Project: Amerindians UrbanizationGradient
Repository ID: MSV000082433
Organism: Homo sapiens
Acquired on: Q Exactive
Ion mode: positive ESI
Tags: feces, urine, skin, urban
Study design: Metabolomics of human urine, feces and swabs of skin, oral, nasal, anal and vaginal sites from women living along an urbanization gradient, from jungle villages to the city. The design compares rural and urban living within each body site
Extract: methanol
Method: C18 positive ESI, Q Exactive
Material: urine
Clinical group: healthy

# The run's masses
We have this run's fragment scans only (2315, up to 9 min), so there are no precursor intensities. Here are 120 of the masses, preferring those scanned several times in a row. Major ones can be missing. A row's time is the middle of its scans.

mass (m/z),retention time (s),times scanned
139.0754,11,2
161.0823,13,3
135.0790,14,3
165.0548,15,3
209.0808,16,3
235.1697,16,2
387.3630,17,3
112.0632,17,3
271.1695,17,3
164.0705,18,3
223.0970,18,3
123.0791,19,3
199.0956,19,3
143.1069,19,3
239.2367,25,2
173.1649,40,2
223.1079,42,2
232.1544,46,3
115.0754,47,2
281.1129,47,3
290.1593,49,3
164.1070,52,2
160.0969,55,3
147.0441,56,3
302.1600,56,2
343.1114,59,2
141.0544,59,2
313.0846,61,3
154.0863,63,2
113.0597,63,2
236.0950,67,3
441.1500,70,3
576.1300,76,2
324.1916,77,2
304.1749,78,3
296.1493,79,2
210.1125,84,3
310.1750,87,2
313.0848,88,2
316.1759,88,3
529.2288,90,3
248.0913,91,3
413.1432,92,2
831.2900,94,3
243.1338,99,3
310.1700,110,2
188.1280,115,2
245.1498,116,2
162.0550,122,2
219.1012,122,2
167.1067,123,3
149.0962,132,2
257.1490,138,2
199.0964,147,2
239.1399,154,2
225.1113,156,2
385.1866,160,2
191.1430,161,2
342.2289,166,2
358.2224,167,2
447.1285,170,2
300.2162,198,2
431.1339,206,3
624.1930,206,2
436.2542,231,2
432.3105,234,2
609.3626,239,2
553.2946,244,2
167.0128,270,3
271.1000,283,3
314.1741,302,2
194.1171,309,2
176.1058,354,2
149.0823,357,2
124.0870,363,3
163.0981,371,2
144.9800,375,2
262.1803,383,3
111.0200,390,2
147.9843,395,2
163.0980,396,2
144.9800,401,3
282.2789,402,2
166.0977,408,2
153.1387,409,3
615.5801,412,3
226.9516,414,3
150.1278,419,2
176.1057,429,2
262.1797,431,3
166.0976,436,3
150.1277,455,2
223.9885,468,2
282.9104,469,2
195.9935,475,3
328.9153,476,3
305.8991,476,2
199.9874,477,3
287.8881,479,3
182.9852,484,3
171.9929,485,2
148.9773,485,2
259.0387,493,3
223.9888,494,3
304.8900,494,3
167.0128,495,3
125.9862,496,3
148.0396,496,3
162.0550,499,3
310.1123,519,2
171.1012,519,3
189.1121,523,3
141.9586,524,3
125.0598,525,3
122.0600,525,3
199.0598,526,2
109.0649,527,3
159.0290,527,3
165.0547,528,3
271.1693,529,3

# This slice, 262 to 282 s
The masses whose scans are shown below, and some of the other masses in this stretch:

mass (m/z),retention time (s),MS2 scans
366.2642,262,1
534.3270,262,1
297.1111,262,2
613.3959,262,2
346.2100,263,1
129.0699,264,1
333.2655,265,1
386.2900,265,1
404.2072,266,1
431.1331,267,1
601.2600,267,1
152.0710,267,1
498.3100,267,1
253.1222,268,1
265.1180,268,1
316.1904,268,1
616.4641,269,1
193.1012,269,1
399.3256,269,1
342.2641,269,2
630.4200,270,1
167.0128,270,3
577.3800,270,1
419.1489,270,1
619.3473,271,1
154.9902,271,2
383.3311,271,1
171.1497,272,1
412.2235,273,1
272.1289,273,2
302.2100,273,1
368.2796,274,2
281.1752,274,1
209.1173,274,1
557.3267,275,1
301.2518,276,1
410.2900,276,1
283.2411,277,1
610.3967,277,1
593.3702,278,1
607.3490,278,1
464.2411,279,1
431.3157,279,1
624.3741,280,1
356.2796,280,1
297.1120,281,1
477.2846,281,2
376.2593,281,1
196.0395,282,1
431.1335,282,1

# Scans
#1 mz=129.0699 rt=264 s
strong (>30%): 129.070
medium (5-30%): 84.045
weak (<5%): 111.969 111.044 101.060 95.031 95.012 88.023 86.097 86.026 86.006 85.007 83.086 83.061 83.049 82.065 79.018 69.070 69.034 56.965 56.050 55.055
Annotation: Tentative composition C10H9+.

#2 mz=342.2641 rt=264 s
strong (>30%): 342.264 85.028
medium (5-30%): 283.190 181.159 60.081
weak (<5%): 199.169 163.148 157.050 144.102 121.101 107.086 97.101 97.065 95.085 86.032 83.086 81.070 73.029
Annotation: Fragments are those of a acylcarnitine. Mass fits CAR 12:1, C19H35NO4, as [M+H]+. Double-bond position and branching are not determined.
Assigned peaks: 60.081 C3H10N+; 85.028 C4H5O2+; 181.159 C12H21O+; 283.190 C16H27O4+; 342.264 precursor

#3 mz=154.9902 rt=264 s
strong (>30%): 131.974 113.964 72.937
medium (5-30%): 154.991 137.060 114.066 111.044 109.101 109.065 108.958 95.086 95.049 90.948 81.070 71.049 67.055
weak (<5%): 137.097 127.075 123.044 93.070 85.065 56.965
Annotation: Reads as inorganic or metal-containing ion. Confidence 0.80.

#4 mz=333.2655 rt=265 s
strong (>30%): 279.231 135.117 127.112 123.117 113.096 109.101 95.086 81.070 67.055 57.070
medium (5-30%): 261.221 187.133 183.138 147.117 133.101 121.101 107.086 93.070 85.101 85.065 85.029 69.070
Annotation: Ion C18H37O5+, likely [M+H]+ of C18H36O5; structure open. Confidence 0.96. Likely class: Fatty Acyls.
Assigned peaks: 57.070 C4H9+; 67.055 C5H7+; 69.070 C5H9+; 81.070 C6H9+; 85.029 C4H5O2+; 85.065 C5H9O+; 85.101 C6H13+; 93.070 C7H9+; 95.086 C7H11+; 107.086 C8H11+; 109.101 C8H13+; 113.096 C7H13O+; 121.101 C9H13+; 123.117 C9H15+; 127.112 C8H15O+; 133.101 C10H13+; 135.117 C10H15+; 147.117 C11H15+; 183.138 C11H19O2+; 187.133 C10H19O3+; 261.221 C18H29O+; 279.231 C18H31O2+
Structure candidates for C18H36O5 [M+H]+, most likely first: 9,11,12-trihydroxyoctadecanoic acid, CCCCCCC(O)C(O)CC(O)CCCCCCCC(=O)O 0.09; 10,11,12-trihydroxyoctadecanoic acid, CCCCCCC(O)C(O)C(O)CCCCCCCCC(=O)O 0.06; 9,10,12-trihydroxyoctadecanoic acid, CCCCCCC(O)CC(O)C(O)CCCCCCCC(=O)O 0.05; not listed 0.80

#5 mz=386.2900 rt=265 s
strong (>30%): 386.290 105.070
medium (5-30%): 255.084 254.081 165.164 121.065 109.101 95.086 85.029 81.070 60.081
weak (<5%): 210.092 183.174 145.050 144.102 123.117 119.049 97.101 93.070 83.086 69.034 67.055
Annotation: Ion formula C21H40NO5+; adduct and structure open. Confidence 0.99.
Assigned peaks: 60.081 C3H10N+; 81.070 C6H9+; 83.086 C6H11+; 85.029 C4H5O2+; 95.086 C7H11+; 105.070 C8H9+; 109.101 C8H13+; 121.065 C8H9O+; 165.164 C12H21+; 183.174 C12H23O+; 386.290 precursor

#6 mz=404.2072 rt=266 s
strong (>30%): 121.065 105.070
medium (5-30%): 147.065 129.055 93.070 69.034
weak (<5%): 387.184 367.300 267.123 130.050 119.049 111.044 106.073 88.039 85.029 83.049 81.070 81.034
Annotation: Ion C22H30NO6+, likely [M+NH4]+ of C22H26O6; structure open. Confidence 0.97.
Assigned peaks: 69.034 C4H5O+; 93.070 C7H9+; 105.070 C8H9+; 111.044 C6H7O2+; 121.065 C8H9O+; 129.055 C6H9O3+; 147.065 C6H11O4+
Structure candidates for C22H26O6 [M+NH4]+, most likely first: Cc1ccc(C2OC3COC(c4ccc(C)cc4)OC3C(C(O)CO)O2)cc1 0.47; Cc1ccc(C2OCC(C(O)C(O)C3COC(c4ccc(C)cc4)O3)O2)cc1 0.09; Cc1ccccc1C1OC2COC(c3ccccc3C)OC2C(C(O)CO)O1 0.04; Cc1ccc(C2OCC(C3OC(c4ccc(C)cc4)OC3C(O)CO)O2)cc1 0.03; not listed 0.37

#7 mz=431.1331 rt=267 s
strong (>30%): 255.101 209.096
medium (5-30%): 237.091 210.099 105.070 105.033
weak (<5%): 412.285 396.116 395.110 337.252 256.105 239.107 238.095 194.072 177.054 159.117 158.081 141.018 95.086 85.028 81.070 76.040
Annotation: Tentatively Ketoprofen glucuronide, CC(C(=O)OC1OC(C(=O)O)C(O)C(O)C1O)c1cccc(C(=O)c2ccccc2)c1 or a related isomer (C22H22O9, [M+H]+). Confidence 0.52. Likely class: Benzene and substituted derivatives.
Assigned peaks: 105.033 C7H5O+; 105.070 C8H9+; 141.018 C6H5O4+; 177.054 C10H9O3+; 209.096 C15H13O+; 237.091 C16H13O2+; 255.101 C16H15O3+
Structure candidates for C22H22O9 [M+H]+, most likely first: Ketoprofen glucuronide, CC(C(=O)OC1OC(C(=O)O)C(O)C(O)C1O)c1cccc(C(=O)c2ccccc2)c1 0.35; CC(C(=O)OC1C(O)OC(C(=O)O)C(O)C1O)c1cccc(C(=O)c2ccccc2)c1 0.07; CC(C(=O)OC1C(C(=O)O)OC(O)C(O)C1O)c1cccc(C(=O)c2ccccc2)c1 0.03; CC(C(=O)OC1C(O)C(O)OC(C(=O)O)C1O)c1cccc(C(=O)c2ccccc2)c1 0.03; not listed 0.52

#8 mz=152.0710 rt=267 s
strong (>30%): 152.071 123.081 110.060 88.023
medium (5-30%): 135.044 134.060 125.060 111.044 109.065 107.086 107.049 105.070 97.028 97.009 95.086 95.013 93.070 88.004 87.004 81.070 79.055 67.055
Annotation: Ion C8H10NO2+, likely [M+H]+ of C8H9NO2; structure open. Confidence 0.79.
Assigned peaks: 67.055 C5H7+; 79.055 C6H7+; 81.070 C6H9+; 93.070 C7H9+; 95.013 C5H3O2+; 97.028 C5H5O2+; 107.049 C7H7O+; 109.065 C7H9O+; 110.060 C6H8NO+; 111.044 C6H7O2+; 125.060 C7H9O2+; 134.060 C8H8NO+; 135.044 C8H7O2+; 152.071 precursor
Structure candidates for C8H9NO2 [M+H]+, most likely first: Acetaminophen, CC(=O)Nc1ccc(O)cc1 0.21; 3-Acetamidophenol, CC(=O)Nc1cccc(O)c1 0.08; not listed 0.71

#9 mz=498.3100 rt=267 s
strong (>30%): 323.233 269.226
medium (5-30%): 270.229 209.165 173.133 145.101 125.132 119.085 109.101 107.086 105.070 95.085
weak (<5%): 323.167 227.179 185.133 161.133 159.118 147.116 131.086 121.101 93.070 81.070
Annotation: Small ions: 173.133 C13H17+, 145.101 C11H13+, 125.132 C9H17+, 119.085 C9H11+, 109.101 C8H13+, 107.086 C8H11+, 105.070 C8H9+, 95.085 C7H11+.

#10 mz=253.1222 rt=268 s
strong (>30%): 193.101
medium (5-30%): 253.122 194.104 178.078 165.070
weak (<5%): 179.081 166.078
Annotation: Ion formula C17H17O2+; adduct and structure open. Confidence 0.97.
Assigned peaks: 165.070 C13H9+; 178.078 C14H10+•; 193.101 C15H13+; 253.122 precursor

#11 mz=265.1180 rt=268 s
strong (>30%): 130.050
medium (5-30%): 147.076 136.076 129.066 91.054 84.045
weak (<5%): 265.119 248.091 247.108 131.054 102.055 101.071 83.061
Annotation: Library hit: Phenylacetylglutamine; C13H16N2O4; [M+H]+; NC(=O)CCC(NC(=O)Cc1ccccc1)C(=O)O.
Assigned peaks: 83.061 C4H7N2+; 84.045 C4H6NO+; 91.054 C7H7+ benzyl/tropylium; 101.071 C4H9N2O+; 102.055 C4H8NO2+; 129.066 C5H9N2O2+; 130.050 C5H8NO3+; 136.076 C8H10NO+; 147.076 C5H11N2O3+; 247.108 C13H15N2O3+; 248.091 C13H14NO4+; 265.119 precursor

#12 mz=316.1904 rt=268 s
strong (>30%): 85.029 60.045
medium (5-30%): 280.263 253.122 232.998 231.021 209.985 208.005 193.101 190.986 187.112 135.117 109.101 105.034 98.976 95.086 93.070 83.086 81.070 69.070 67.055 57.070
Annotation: Tentative composition C19H26NO3+. This ion alone may not settle the call. Confidence 0.62.
Assigned peaks: 57.070 C4H9+; 60.045 C2H6NO+; 67.055 C5H7+; 69.070 C5H9+; 81.070 C6H9+; 83.086 C6H11+; 85.029 C4H5O2+; 93.070 C7H9+; 95.086 C7H11+; 105.034 C7H5O+; 109.101 C8H13+; 135.117 C10H15+; 187.112 C13H15O+; 253.122 C17H17O2+

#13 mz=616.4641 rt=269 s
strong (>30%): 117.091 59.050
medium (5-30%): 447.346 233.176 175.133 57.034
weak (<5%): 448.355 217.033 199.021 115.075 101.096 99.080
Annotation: [M+NH4]+ of C30H62O11, probably PPG (10), CC(O)COC(C)COC(C)COC(C)COC(C)COC(C)COC(C)COC(C)COC(C)COC(C)CO. Confidence 0.81.
Assigned peaks: 57.034 C3H5O+; 59.050 C3H7O+; 115.075 C6H11O2+; 117.091 C6H13O2+; 175.133 C9H19O3+; 233.176 C12H25O4+
Structure candidates for C30H62O11 [M+NH4]+, most likely first: PPG (10), CC(O)COC(C)COC(C)COC(C)COC(C)COC(C)COC(C)COC(C)COC(C)COC(C)CO 0.81; CC(O)COC(C)COC(C)COC(C)COC(C)COCC(C)OCC(C)OCC(C)OCC(C)OCC(C)O 0.06; not listed 0.13

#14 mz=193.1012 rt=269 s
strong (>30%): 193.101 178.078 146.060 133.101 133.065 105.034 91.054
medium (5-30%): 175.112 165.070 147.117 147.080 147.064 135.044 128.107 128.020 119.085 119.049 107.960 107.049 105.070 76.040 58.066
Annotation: Tentative composition C15H13+.

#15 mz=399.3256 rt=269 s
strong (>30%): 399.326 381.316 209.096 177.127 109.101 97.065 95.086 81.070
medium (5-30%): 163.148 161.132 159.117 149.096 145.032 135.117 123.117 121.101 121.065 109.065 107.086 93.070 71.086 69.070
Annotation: Ion formula C27H43O2+; adduct and structure open. Confidence 1.00. Likely class: Steroids and steroid derivatives.
Assigned peaks: 69.070 C5H9+; 71.086 C5H11+; 81.070 C6H9+; 93.070 C7H9+; 95.086 C7H11+; 97.065 C6H9O+; 107.086 C8H11+; 109.065 C7H9O+; 109.101 C8H13+; 121.065 C8H9O+; 121.101 C9H13+; 123.117 C9H15+; 135.117 C10H15+; 149.096 C10H13O+; 159.117 C12H15+; 161.132 C12H17+; 163.148 C12H19+; 177.127 C12H17O+; 381.316 C27H41O+; 399.326 precursor

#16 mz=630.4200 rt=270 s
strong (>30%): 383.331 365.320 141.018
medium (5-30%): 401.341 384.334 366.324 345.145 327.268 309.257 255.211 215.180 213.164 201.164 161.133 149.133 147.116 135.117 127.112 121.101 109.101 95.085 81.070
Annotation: Tentative composition C33H60NO10+. This ion alone may not settle the call.

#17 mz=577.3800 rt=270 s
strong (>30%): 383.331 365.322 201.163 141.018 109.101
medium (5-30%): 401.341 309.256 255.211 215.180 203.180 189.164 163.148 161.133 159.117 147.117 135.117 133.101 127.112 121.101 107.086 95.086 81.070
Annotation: Small ions: 163.148 C12H19+, 161.133 C12H17+, 159.117 C12H15+, 147.117 C11H15+, 135.117 C10H15+, 133.101 C10H13+, 127.112 C8H15O+, 121.101 C9H13+, 109.101 C8H13+, 107.086 C8H11+, 95.086 C7H11+, 81.070 C6H9+.

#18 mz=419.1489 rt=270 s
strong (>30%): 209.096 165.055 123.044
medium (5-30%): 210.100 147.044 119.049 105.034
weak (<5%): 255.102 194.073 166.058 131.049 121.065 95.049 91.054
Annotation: Tentative composition C25H23O6+. Confidence 0.55.
Assigned peaks: 105.034 C7H5O+; 119.049 C8H7O+; 123.044 C7H7O2+; 147.044 C9H7O2+; 165.055 C9H9O3+; 209.096 C15H13O+; 255.102 C16H15O3+

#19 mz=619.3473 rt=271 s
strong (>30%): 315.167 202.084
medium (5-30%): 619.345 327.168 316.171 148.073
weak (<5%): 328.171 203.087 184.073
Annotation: [M+Na]+ of C33H48N4O6, probably Stercobilinogen, CCC1C(=O)NC(Cc2[nH]c(Cc3[nH]c(CC4NC(=O)C(C)C4CC)c(C)c3CCC(=O)O)c(CCC(=O)O)c2C)C1C. Confidence 0.77.
Assigned peaks: 148.073 C7H11NNaO+; 202.084 C10H13NNaO2+; 619.345 precursor
Structure candidates for C33H48N4O6 [M+Na]+, most likely first: Stercobilinogen, CCC1C(=O)NC(Cc2[nH]c(Cc3[nH]c(CC4NC(=O)C(C)C4CC)c(C)c3CCC(=O)O)c(CCC(=O)O)c2C)C1C 0.77; not listed 0.23

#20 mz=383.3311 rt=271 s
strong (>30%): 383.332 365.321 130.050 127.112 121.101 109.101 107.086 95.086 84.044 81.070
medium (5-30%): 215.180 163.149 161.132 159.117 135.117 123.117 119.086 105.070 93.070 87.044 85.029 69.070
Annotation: Ion formula C27H43O+; adduct and structure open. Confidence 1.00.
Assigned peaks: 69.070 C5H9+; 81.070 C6H9+; 93.070 C7H9+; 95.086 C7H11+; 105.070 C8H9+; 107.086 C8H11+; 109.101 C8H13+; 119.086 C9H11+; 121.101 C9H13+; 123.117 C9H15+; 127.112 C8H15O+; 135.117 C10H15+; 159.117 C12H15+; 161.132 C12H17+; 163.149 C12H19+; 215.180 C16H23+; 365.321 C27H41+; 383.332 precursor
Structure candidates for C27H42O [M+H]+, most likely first: 7-dehydrodesmosterol, CC(C)=CCCC(C)C1CCC2C3=CC=C4CC(O)CCC4(C)C3CCC21C 0.14; 26,27-dehydrozymosterol, CC(CCC=C1CC1)C1CCC2C3=C(CCC21C)C1(C)CCC(O)CC1CC3 0.07; 24-Dehydroprevitamin D3, CC(C)=CCCC(C)C1CCC2C(C=CC3=C(C)CCC(O)C3)=CCCC21C 0.05; CC12CCC(O)CC1=CCC1C2CCC2(C)C(CCC3=CCCCC3)CCC12 0.03; CC(C)CCCC#CC1CCC2C3CC=C4CC(O)CCC4(C)C3CCC12C 0.03; not listed 0.68

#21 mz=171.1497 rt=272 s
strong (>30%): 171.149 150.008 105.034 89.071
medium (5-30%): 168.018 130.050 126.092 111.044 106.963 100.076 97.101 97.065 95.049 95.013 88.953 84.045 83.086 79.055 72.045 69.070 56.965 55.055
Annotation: Ion formula C9H19N2O+; adduct and structure open. A better scan would help confirm this.

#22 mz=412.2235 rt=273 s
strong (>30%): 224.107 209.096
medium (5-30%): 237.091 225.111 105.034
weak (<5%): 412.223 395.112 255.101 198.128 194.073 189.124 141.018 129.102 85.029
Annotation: Tentative formulas, best first: C23H30N3O4+, score 0.73. Top candidate: [M+H]+ of C23H29N3O4. If C23H30N3O4+: assigned product ions: 237.091 C16H13O2+, 224.107 C15H14NO+, 209.096 C15H13O+, 105.034 C7H5O+.

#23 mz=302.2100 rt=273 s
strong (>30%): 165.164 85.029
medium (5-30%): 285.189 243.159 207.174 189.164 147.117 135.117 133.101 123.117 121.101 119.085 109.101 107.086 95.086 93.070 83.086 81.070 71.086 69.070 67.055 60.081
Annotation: Small ions: 165.164 C12H21+, 147.117 C11H15+, 135.117 C10H15+, 133.101 C10H13+, 123.117 C9H15+, 121.101 C9H13+, 119.085 C9H11+, 109.101 C8H13+, 107.086 C8H11+, 95.086 C7H11+, 93.070 C7H9+, 85.029 C4H5O2+, 83.086 C6H11+, 81.070 C6H9+, 71.086 C5H11+, 69.070 C5H9+, 67.055 C5H7+, 60.081 C3H10N+. Commonly read as 85.029 (the acylcarnitine marker), though other structures fit. Tentative formulas, best first: C19H28NO2+, score 0.25.

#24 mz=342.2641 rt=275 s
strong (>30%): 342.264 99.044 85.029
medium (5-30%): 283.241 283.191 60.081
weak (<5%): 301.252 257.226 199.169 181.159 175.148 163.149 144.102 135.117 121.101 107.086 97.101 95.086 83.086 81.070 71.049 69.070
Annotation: Fragments are those of a acylcarnitine. Mass fits CAR 12:1, C19H35NO4, as [M+H]+.
Assigned peaks: 60.081 C3H10N+; 85.029 C4H5O2+; 99.044 C5H7O2+; 181.159 C12H21O+; 283.191 C16H27O4+; 342.264 precursor

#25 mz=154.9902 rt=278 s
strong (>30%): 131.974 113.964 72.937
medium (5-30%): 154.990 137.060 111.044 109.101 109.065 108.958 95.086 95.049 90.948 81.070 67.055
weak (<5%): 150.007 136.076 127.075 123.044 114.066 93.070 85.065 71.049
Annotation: Reads as inorganic or metal-containing ion. Confidence 0.80.

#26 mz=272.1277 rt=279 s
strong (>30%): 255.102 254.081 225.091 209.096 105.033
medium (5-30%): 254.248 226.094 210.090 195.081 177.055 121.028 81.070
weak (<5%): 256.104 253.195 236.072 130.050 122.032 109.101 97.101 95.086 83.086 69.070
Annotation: Ion formula C16H18NO3+; adduct and structure open. This ion alone may not settle the call. Confidence 0.94.
Assigned peaks: 81.070 C6H9+; 105.033 C7H5O+; 121.028 C7H5O2+; 177.055 C10H9O3+; 195.081 C14H11O+; 209.096 C15H13O+; 225.091 C15H13O2+; 255.102 C16H15O3+

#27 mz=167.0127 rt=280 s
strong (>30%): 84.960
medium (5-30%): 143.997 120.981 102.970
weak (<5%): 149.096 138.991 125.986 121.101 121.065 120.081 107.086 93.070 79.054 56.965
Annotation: Reads as inorganic or metal-containing ion. Confidence 0.80.

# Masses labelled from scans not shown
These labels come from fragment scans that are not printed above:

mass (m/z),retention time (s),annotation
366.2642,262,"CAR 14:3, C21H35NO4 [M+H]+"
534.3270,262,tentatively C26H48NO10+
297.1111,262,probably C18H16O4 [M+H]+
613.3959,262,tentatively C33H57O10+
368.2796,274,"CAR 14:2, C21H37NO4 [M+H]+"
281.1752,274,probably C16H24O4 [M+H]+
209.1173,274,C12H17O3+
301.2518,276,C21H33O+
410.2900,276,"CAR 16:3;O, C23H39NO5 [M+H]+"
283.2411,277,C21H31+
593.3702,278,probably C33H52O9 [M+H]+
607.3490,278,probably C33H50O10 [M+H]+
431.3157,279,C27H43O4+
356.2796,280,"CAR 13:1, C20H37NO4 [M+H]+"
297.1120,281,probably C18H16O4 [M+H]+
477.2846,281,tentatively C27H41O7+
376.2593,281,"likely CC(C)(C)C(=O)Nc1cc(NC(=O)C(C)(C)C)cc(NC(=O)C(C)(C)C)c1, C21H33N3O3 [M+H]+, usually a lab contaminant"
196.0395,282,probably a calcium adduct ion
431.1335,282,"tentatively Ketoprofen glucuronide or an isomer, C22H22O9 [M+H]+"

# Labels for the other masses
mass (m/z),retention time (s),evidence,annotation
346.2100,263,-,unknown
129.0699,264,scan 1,tentatively C10H9+
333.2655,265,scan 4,probably C18H36O5 [M+H]+
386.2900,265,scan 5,C21H40NO5+
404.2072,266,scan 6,probably C22H26O6 [M+NH4]+
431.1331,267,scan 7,"tentatively Ketoprofen glucuronide or an isomer, C22H22O9 [M+H]+"
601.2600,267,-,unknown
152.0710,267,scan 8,probably C8H9NO2 [M+H]+
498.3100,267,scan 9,unknown
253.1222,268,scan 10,C17H17O2+
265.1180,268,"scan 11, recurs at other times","putatively Phenylacetylglutamine, C13H16N2O4 [M+H]+ (perhaps background, or a peak's tail)"
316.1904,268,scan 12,tentatively C19H26NO3+
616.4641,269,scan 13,"likely PPG (10), C30H62O11 [M+NH4]+, usually a lab contaminant"
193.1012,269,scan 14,tentatively C15H13+
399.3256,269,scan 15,C27H43O2+
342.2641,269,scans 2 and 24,"CAR 12:1, C19H35NO4 [M+H]+"
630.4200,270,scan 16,tentatively C33H60NO10+
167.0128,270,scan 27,probably an inorganic or metal-containing ion
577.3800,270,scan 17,unknown
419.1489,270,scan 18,tentatively C25H23O6+
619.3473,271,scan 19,"likely Stercobilinogen, C33H48N4O6 [M+Na]+"
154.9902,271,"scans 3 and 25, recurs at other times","probably an inorganic or metal-containing ion (perhaps background, or a peak's tail)"
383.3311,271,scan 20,C27H43O+
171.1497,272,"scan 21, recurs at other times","probably C9H19N2O+ (perhaps background, or a peak's tail)"
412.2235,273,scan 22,unknown
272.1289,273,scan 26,probably C16H18NO3+
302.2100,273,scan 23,unknown
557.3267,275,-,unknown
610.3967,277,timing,probably [M+NH4]+ of the molecule that gives 593.3702 (C33H52O9)
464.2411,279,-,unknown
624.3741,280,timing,probably [M+NH4]+ of the molecule that gives 607.3490 (C33H50O10)

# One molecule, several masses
- At 278 s, 2 masses probably come from one molecule, C33H52O9: 593.3702 [M+H]+ and 610.3967 [M+NH4]+.
- At 278 s, 2 masses probably come from one molecule, C33H50O10: 607.3490 [M+H]+ and 624.3741 [M+NH4]+.